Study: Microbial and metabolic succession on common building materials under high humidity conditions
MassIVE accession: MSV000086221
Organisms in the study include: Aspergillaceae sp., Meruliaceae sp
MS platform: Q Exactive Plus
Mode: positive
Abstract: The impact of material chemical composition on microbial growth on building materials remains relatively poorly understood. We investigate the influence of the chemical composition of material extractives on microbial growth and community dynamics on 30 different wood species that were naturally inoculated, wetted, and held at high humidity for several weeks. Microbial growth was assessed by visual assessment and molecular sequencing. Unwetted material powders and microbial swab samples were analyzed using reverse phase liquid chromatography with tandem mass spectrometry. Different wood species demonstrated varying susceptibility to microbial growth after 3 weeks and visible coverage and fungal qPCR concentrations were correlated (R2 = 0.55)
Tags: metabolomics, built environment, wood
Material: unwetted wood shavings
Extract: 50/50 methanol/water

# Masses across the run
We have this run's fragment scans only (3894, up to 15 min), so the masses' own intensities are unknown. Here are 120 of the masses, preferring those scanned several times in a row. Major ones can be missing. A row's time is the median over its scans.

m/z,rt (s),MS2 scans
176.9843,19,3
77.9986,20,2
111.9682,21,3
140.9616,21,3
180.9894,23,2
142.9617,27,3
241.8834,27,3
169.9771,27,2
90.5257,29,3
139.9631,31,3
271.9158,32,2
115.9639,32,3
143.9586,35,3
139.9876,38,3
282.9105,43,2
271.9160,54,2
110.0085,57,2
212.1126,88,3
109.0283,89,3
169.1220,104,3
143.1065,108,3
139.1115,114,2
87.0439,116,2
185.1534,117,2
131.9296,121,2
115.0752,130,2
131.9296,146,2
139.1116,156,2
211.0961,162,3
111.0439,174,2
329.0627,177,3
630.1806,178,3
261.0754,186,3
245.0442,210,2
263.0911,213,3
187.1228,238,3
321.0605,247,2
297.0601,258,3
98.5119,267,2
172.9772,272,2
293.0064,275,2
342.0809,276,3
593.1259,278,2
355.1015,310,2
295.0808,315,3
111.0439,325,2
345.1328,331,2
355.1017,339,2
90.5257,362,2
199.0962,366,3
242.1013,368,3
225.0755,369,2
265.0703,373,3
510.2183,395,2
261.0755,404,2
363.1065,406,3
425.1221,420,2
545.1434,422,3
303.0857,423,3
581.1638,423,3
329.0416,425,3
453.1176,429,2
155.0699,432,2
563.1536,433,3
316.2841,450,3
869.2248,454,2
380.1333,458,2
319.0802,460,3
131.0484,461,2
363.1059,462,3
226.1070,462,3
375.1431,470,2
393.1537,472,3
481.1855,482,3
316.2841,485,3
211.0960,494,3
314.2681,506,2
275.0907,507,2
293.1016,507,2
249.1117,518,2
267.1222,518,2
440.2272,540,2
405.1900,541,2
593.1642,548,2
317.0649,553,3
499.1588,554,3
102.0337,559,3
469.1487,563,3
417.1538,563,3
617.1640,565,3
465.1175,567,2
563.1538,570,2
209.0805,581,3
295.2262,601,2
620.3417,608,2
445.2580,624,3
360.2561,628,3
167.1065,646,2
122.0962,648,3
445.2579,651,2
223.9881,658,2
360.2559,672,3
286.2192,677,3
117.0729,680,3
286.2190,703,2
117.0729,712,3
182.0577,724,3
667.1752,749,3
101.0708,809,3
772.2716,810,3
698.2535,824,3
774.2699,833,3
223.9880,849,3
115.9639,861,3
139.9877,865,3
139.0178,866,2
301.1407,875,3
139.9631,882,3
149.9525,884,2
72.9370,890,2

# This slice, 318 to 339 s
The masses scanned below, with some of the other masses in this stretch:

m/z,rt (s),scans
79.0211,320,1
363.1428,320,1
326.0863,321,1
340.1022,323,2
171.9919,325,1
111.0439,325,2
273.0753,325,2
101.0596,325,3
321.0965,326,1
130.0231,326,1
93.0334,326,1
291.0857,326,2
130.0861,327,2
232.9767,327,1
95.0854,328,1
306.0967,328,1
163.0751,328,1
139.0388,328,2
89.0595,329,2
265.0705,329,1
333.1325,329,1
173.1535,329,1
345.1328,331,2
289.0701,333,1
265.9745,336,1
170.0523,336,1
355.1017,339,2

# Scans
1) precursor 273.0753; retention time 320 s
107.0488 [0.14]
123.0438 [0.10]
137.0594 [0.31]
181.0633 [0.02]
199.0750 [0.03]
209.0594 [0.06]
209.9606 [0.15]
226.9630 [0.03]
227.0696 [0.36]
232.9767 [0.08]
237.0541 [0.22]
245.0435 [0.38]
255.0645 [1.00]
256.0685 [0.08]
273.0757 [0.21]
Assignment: The ion is C15H13O5+. Estimated probability 1.00.
Annotated peaks:
  273.0757: C15H13O5+ precursor
  255.0645: C15H11O4+
  245.0435: C13H9O5+
  237.0541: C15H9O3+
  227.0696: C14H11O3+
  209.0594: C14H9O2+
  137.0594: C8H9O2+
  123.0438: C7H7O2+
  107.0488: C7H7O+

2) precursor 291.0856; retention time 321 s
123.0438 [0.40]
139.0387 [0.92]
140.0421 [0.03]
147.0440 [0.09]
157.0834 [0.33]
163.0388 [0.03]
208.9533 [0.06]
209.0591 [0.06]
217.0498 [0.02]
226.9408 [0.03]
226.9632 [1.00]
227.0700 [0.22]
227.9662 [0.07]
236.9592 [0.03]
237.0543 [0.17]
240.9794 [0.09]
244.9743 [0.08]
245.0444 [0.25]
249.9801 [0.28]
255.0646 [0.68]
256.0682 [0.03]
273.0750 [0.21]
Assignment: The ion is C15H15O6+. Estimated probability 0.98.
Possible structures for C15H14O6 [M+H]+ (probability):
  epicatechin, Oc1cc(O)c2c(c1)OC(c1ccc(O)c(O)c1)C(O)C2, p=10%
  2-(2,3-dihydroxyphenyl)-3,4-dihydro-2H-chromene-3,5,7-triol, Oc1cc(O)c2c(c1)OC(c1cccc(O)c1O)C(O)C2, p=7%
  Fisetinidol-4beta-ol, Oc1ccc2c(c1)OC(c1ccc(O)c(O)c1)C(O)C2O, p=4%
  none of these, p=79%
Annotated peaks:
  273.0750: C15H13O5+
  255.0646: C15H11O4+
  245.0444: C13H9O5+
  237.0543: C15H9O3+
  227.0700: C14H11O3+
  209.0591: C14H9O2+
  147.0440: C9H7O2+
  139.0387: C7H7O3+
  123.0438: C7H7O2+

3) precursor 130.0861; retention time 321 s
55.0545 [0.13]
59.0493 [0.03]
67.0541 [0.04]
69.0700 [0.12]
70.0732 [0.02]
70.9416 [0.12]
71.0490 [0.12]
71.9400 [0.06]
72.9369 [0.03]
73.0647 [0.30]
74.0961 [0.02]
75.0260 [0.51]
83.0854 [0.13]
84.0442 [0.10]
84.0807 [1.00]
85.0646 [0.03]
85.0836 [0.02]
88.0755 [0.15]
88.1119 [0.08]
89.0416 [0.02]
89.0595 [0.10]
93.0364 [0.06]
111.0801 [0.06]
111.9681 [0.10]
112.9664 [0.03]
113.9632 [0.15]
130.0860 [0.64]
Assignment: C6H12NO2+; most likely C6H11NO2 as [M+H]+. No structure assigned. Estimated probability 0.98.
Annotated peaks:
  130.0860: C6H12NO2+ precursor
  89.0595: C4H9O2+
  88.0755: C4H10NO+
  84.0807: C5H10N+
  84.0442: C4H6NO+
  73.0647: C4H9O+
  71.0490: C4H7O+
  69.0700: C5H9+
  55.0545: C4H7+

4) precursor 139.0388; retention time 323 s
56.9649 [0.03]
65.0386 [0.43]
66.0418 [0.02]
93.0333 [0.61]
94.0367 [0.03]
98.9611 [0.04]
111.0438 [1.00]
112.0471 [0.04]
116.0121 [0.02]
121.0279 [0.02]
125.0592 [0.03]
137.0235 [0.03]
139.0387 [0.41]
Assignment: The ion is C7H7O3+. Estimated probability 1.00.
Annotated peaks:
  139.0387: C7H7O3+ precursor
  111.0438: C6H7O2+
  93.0333: C6H5O+
  65.0386: C5H5+

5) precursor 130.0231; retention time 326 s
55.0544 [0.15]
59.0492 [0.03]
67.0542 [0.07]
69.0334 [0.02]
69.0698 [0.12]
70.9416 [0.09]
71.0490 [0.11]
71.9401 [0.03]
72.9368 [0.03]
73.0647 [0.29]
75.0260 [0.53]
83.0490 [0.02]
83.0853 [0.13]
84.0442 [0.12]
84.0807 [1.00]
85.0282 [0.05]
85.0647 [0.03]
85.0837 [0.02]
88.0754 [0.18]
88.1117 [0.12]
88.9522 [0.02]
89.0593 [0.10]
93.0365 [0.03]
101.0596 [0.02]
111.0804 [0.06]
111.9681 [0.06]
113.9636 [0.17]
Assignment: No confident formula. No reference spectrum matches.

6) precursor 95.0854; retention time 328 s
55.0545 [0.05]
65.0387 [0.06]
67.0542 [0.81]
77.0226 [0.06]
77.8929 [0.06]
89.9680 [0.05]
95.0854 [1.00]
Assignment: The ion is C7H11+. Estimated probability 0.99.
Annotated peaks:
  95.0854: C7H11+ precursor
  67.0542: C5H7+
  65.0387: C5H5+
  55.0545: C4H7+

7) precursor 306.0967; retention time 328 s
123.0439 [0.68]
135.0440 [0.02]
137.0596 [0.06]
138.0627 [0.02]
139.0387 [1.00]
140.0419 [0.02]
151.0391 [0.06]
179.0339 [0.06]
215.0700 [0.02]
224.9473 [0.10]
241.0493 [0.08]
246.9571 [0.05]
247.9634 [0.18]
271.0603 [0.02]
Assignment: The ion is C15H16NO6+. Estimated probability 1.00.
Annotated peaks:
  241.0493: C14H9O4+
  179.0339: C9H7O4+
  151.0391: C8H7O3+
  139.0387: C7H7O3+
  137.0596: C8H9O2+
  123.0439: C7H7O2+

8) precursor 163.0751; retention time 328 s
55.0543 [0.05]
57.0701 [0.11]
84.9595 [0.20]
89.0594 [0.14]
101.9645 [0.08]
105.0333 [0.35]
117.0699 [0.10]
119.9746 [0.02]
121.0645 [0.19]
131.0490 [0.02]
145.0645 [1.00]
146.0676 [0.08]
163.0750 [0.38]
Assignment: The ion is C10H11O2+. Estimated probability 1.00.
Annotated peaks:
  163.0750: C10H11O2+ precursor
  145.0645: C10H9O+
  121.0645: C8H9O+
  117.0699: C9H9+
  105.0333: C7H5O+
  55.0543: C4H7+

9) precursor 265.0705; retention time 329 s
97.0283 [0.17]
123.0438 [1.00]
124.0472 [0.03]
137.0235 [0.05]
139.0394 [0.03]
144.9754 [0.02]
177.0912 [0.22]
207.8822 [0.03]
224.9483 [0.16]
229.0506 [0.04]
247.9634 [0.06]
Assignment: Best ion formula, uncertain: C13H13O6+. Estimated probability 0.73.
Annotated peaks:
  177.0912: C11H13O2+
  137.0235: C7H5O3+
  123.0438: C7H7O2+
  97.0283: C5H5O2+

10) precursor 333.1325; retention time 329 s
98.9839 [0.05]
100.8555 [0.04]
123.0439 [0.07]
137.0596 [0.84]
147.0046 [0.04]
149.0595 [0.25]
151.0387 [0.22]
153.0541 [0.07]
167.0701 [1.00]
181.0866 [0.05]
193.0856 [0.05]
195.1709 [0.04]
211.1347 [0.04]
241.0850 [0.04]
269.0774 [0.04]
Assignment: The ion is C18H21O6+. Estimated probability 1.00.
Annotated peaks:
  241.0850: C15H13O3+
  193.0856: C11H13O3+
  181.0866: C10H13O3+
  167.0701: C9H11O3+
  153.0541: C8H9O3+
  151.0387: C8H7O3+
  149.0595: C9H9O2+
  137.0596: C8H9O2+
  123.0439: C7H7O2+

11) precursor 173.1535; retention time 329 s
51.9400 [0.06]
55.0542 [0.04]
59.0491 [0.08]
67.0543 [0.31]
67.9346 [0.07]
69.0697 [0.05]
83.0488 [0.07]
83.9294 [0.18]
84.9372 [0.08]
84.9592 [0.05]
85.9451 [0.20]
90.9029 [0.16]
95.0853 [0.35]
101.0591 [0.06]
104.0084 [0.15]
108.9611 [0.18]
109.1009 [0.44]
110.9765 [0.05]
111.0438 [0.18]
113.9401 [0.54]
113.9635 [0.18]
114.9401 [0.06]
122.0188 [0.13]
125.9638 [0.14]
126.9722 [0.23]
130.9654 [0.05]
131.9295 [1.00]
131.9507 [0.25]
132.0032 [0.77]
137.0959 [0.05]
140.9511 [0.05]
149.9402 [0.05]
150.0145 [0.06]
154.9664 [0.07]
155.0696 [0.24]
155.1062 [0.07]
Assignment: C10H21O2+; most likely C10H20O2 as [M+H]+. No structure assigned. Some main peaks are unassigned, so the spectrum may be mixed.

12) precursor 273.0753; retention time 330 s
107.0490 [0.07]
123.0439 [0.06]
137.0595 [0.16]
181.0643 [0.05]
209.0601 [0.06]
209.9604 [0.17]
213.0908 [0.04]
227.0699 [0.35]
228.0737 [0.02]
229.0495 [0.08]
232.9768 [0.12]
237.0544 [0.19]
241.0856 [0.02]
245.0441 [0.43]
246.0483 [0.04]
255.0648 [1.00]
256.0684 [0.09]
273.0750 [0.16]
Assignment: The ion is C15H13O5+. Estimated probability 1.00.
Annotated peaks:
  273.0750: C15H13O5+ precursor
  255.0648: C15H11O4+
  245.0441: C13H9O5+
  237.0544: C15H9O3+
  229.0495: C13H9O4+
  227.0699: C14H11O3+
  209.0601: C14H9O2+
  181.0643: C13H9O+
  137.0595: C8H9O2+
  123.0439: C7H7O2+
  107.0490: C7H7O+

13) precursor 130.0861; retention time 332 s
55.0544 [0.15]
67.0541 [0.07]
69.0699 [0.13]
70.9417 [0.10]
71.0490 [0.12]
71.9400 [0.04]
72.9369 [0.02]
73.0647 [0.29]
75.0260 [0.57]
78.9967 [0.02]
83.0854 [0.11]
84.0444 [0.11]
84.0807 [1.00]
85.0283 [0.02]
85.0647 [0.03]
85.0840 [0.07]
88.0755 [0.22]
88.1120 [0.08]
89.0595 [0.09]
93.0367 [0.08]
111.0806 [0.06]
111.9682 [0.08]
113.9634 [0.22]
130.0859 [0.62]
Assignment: C6H12NO2+; most likely C6H11NO2 as [M+H]+. No structure assigned. Estimated probability 0.98.
Annotated peaks:
  130.0859: C6H12NO2+ precursor
  89.0595: C4H9O2+
  88.0755: C4H10NO+
  84.0807: C5H10N+
  84.0444: C4H6NO+
  73.0647: C4H9O+
  71.0490: C4H7O+
  69.0699: C5H9+
  67.0541: C5H7+
  55.0544: C4H7+

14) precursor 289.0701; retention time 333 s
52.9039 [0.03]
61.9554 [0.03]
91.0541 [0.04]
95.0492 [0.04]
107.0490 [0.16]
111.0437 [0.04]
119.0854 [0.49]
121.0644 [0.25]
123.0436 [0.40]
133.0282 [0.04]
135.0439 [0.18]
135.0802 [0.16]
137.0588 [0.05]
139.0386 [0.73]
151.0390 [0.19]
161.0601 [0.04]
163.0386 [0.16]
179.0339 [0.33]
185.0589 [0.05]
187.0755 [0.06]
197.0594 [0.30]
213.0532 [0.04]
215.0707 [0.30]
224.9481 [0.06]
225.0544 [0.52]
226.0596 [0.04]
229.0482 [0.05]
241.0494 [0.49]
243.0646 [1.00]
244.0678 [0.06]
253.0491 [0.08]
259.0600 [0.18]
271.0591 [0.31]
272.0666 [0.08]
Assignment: The ion is C15H13O6+. Estimated probability 1.00.
Annotated peaks:
  271.0591: C15H11O5+
  259.0600: C14H11O5+
  253.0491: C15H9O4+
  243.0646: C14H11O4+
  241.0494: C14H9O4+
  229.0482: C13H9O4+
  225.0544: C14H9O3+
  215.0707: C13H11O3+
  197.0594: C13H9O2+
  187.0755: C12H11O2+
  185.0589: C12H9O2+
  179.0339: C9H7O4+
  163.0386: C9H7O3+
  161.0601: C10H9O2+
  151.0390: C8H7O3+
  139.0386: C7H7O3+
  137.0588: C8H9O2+
  135.0439: C8H7O2+
  123.0436: C7H7O2+
  121.0644: C8H9O+
  107.0490: C7H7O+
  95.0492: C6H7O+

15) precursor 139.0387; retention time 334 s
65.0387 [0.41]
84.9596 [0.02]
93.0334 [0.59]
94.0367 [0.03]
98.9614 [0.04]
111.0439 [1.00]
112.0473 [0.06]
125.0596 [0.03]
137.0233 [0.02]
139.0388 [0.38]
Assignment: The ion is C7H7O3+. Estimated probability 1.00.
Annotated peaks:
  139.0388: C7H7O3+ precursor
  111.0439: C6H7O2+
  93.0334: C6H5O+
  65.0387: C5H5+

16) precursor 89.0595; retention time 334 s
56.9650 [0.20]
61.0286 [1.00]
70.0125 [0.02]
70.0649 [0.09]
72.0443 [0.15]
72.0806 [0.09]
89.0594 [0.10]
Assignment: The ion is C4H9O2+. Possibly formed in the source. Estimated probability 0.98.
Annotated peaks:
  89.0594: C4H9O2+ precursor
  61.0286: C2H5O2+

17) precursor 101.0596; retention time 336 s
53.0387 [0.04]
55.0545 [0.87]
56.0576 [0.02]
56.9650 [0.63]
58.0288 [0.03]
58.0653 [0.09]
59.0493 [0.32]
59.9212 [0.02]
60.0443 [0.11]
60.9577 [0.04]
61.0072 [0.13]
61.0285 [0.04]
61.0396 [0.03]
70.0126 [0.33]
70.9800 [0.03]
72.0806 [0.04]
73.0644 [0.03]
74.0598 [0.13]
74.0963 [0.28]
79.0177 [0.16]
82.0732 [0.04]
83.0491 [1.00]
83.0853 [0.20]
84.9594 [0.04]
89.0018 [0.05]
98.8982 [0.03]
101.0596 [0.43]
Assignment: The ion is C5H9O2+. Possibly formed in the source. Estimated probability 1.00.
Annotated peaks:
  101.0596: C5H9O2+ precursor
  83.0491: C5H7O+
  59.0493: C3H7O+
  55.0545: C4H7+

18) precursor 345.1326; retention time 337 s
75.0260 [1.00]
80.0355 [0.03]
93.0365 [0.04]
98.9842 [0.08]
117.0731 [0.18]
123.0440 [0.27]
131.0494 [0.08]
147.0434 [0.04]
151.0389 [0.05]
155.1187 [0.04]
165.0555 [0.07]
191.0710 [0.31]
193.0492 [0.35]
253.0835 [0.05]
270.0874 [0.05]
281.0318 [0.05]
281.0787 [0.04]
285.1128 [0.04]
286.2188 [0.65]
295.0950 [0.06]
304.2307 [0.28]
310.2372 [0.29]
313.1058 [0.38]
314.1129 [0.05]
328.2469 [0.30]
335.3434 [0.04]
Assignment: Best ion formula, uncertain: C19H21O6+. A better scan would help confirm this. Some main peaks are unassigned, so the spectrum may be mixed.

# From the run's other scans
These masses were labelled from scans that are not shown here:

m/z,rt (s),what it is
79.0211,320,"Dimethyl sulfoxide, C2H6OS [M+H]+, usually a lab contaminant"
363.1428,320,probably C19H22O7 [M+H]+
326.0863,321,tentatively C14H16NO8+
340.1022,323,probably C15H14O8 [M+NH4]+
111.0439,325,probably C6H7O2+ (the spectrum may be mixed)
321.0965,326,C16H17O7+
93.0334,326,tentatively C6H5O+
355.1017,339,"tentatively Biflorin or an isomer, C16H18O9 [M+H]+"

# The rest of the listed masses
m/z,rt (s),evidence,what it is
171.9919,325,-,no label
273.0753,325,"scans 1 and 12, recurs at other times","C15H13O5+ (perhaps background, or a peak's tail)"
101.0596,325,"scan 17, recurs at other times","C5H9O2+ (perhaps background, or a peak's tail)"
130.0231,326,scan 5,no label
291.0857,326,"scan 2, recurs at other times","C15H15O6+ (perhaps background, or a peak's tail)"
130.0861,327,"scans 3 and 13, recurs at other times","probably C6H11NO2 [M+H]+ (perhaps background, or a peak's tail)"
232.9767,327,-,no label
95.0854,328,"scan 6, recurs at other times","C7H11+ (perhaps background, or a peak's tail)"
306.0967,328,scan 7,C15H16NO6+
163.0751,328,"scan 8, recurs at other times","C10H11O2+ (perhaps background, or a peak's tail)"
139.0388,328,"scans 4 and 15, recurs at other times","C7H7O3+ (perhaps background, or a peak's tail)"
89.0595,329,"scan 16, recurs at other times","C4H9O2+ (perhaps background, or a peak's tail)"
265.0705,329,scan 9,tentatively C13H13O6+
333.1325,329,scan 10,C18H21O6+
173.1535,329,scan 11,probably C10H20O2 [M+H]+ (the spectrum may be mixed)
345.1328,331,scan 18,tentatively C19H21O6+ (the spectrum may be mixed)
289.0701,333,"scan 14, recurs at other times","C15H13O6+ (perhaps background, or a peak's tail)"
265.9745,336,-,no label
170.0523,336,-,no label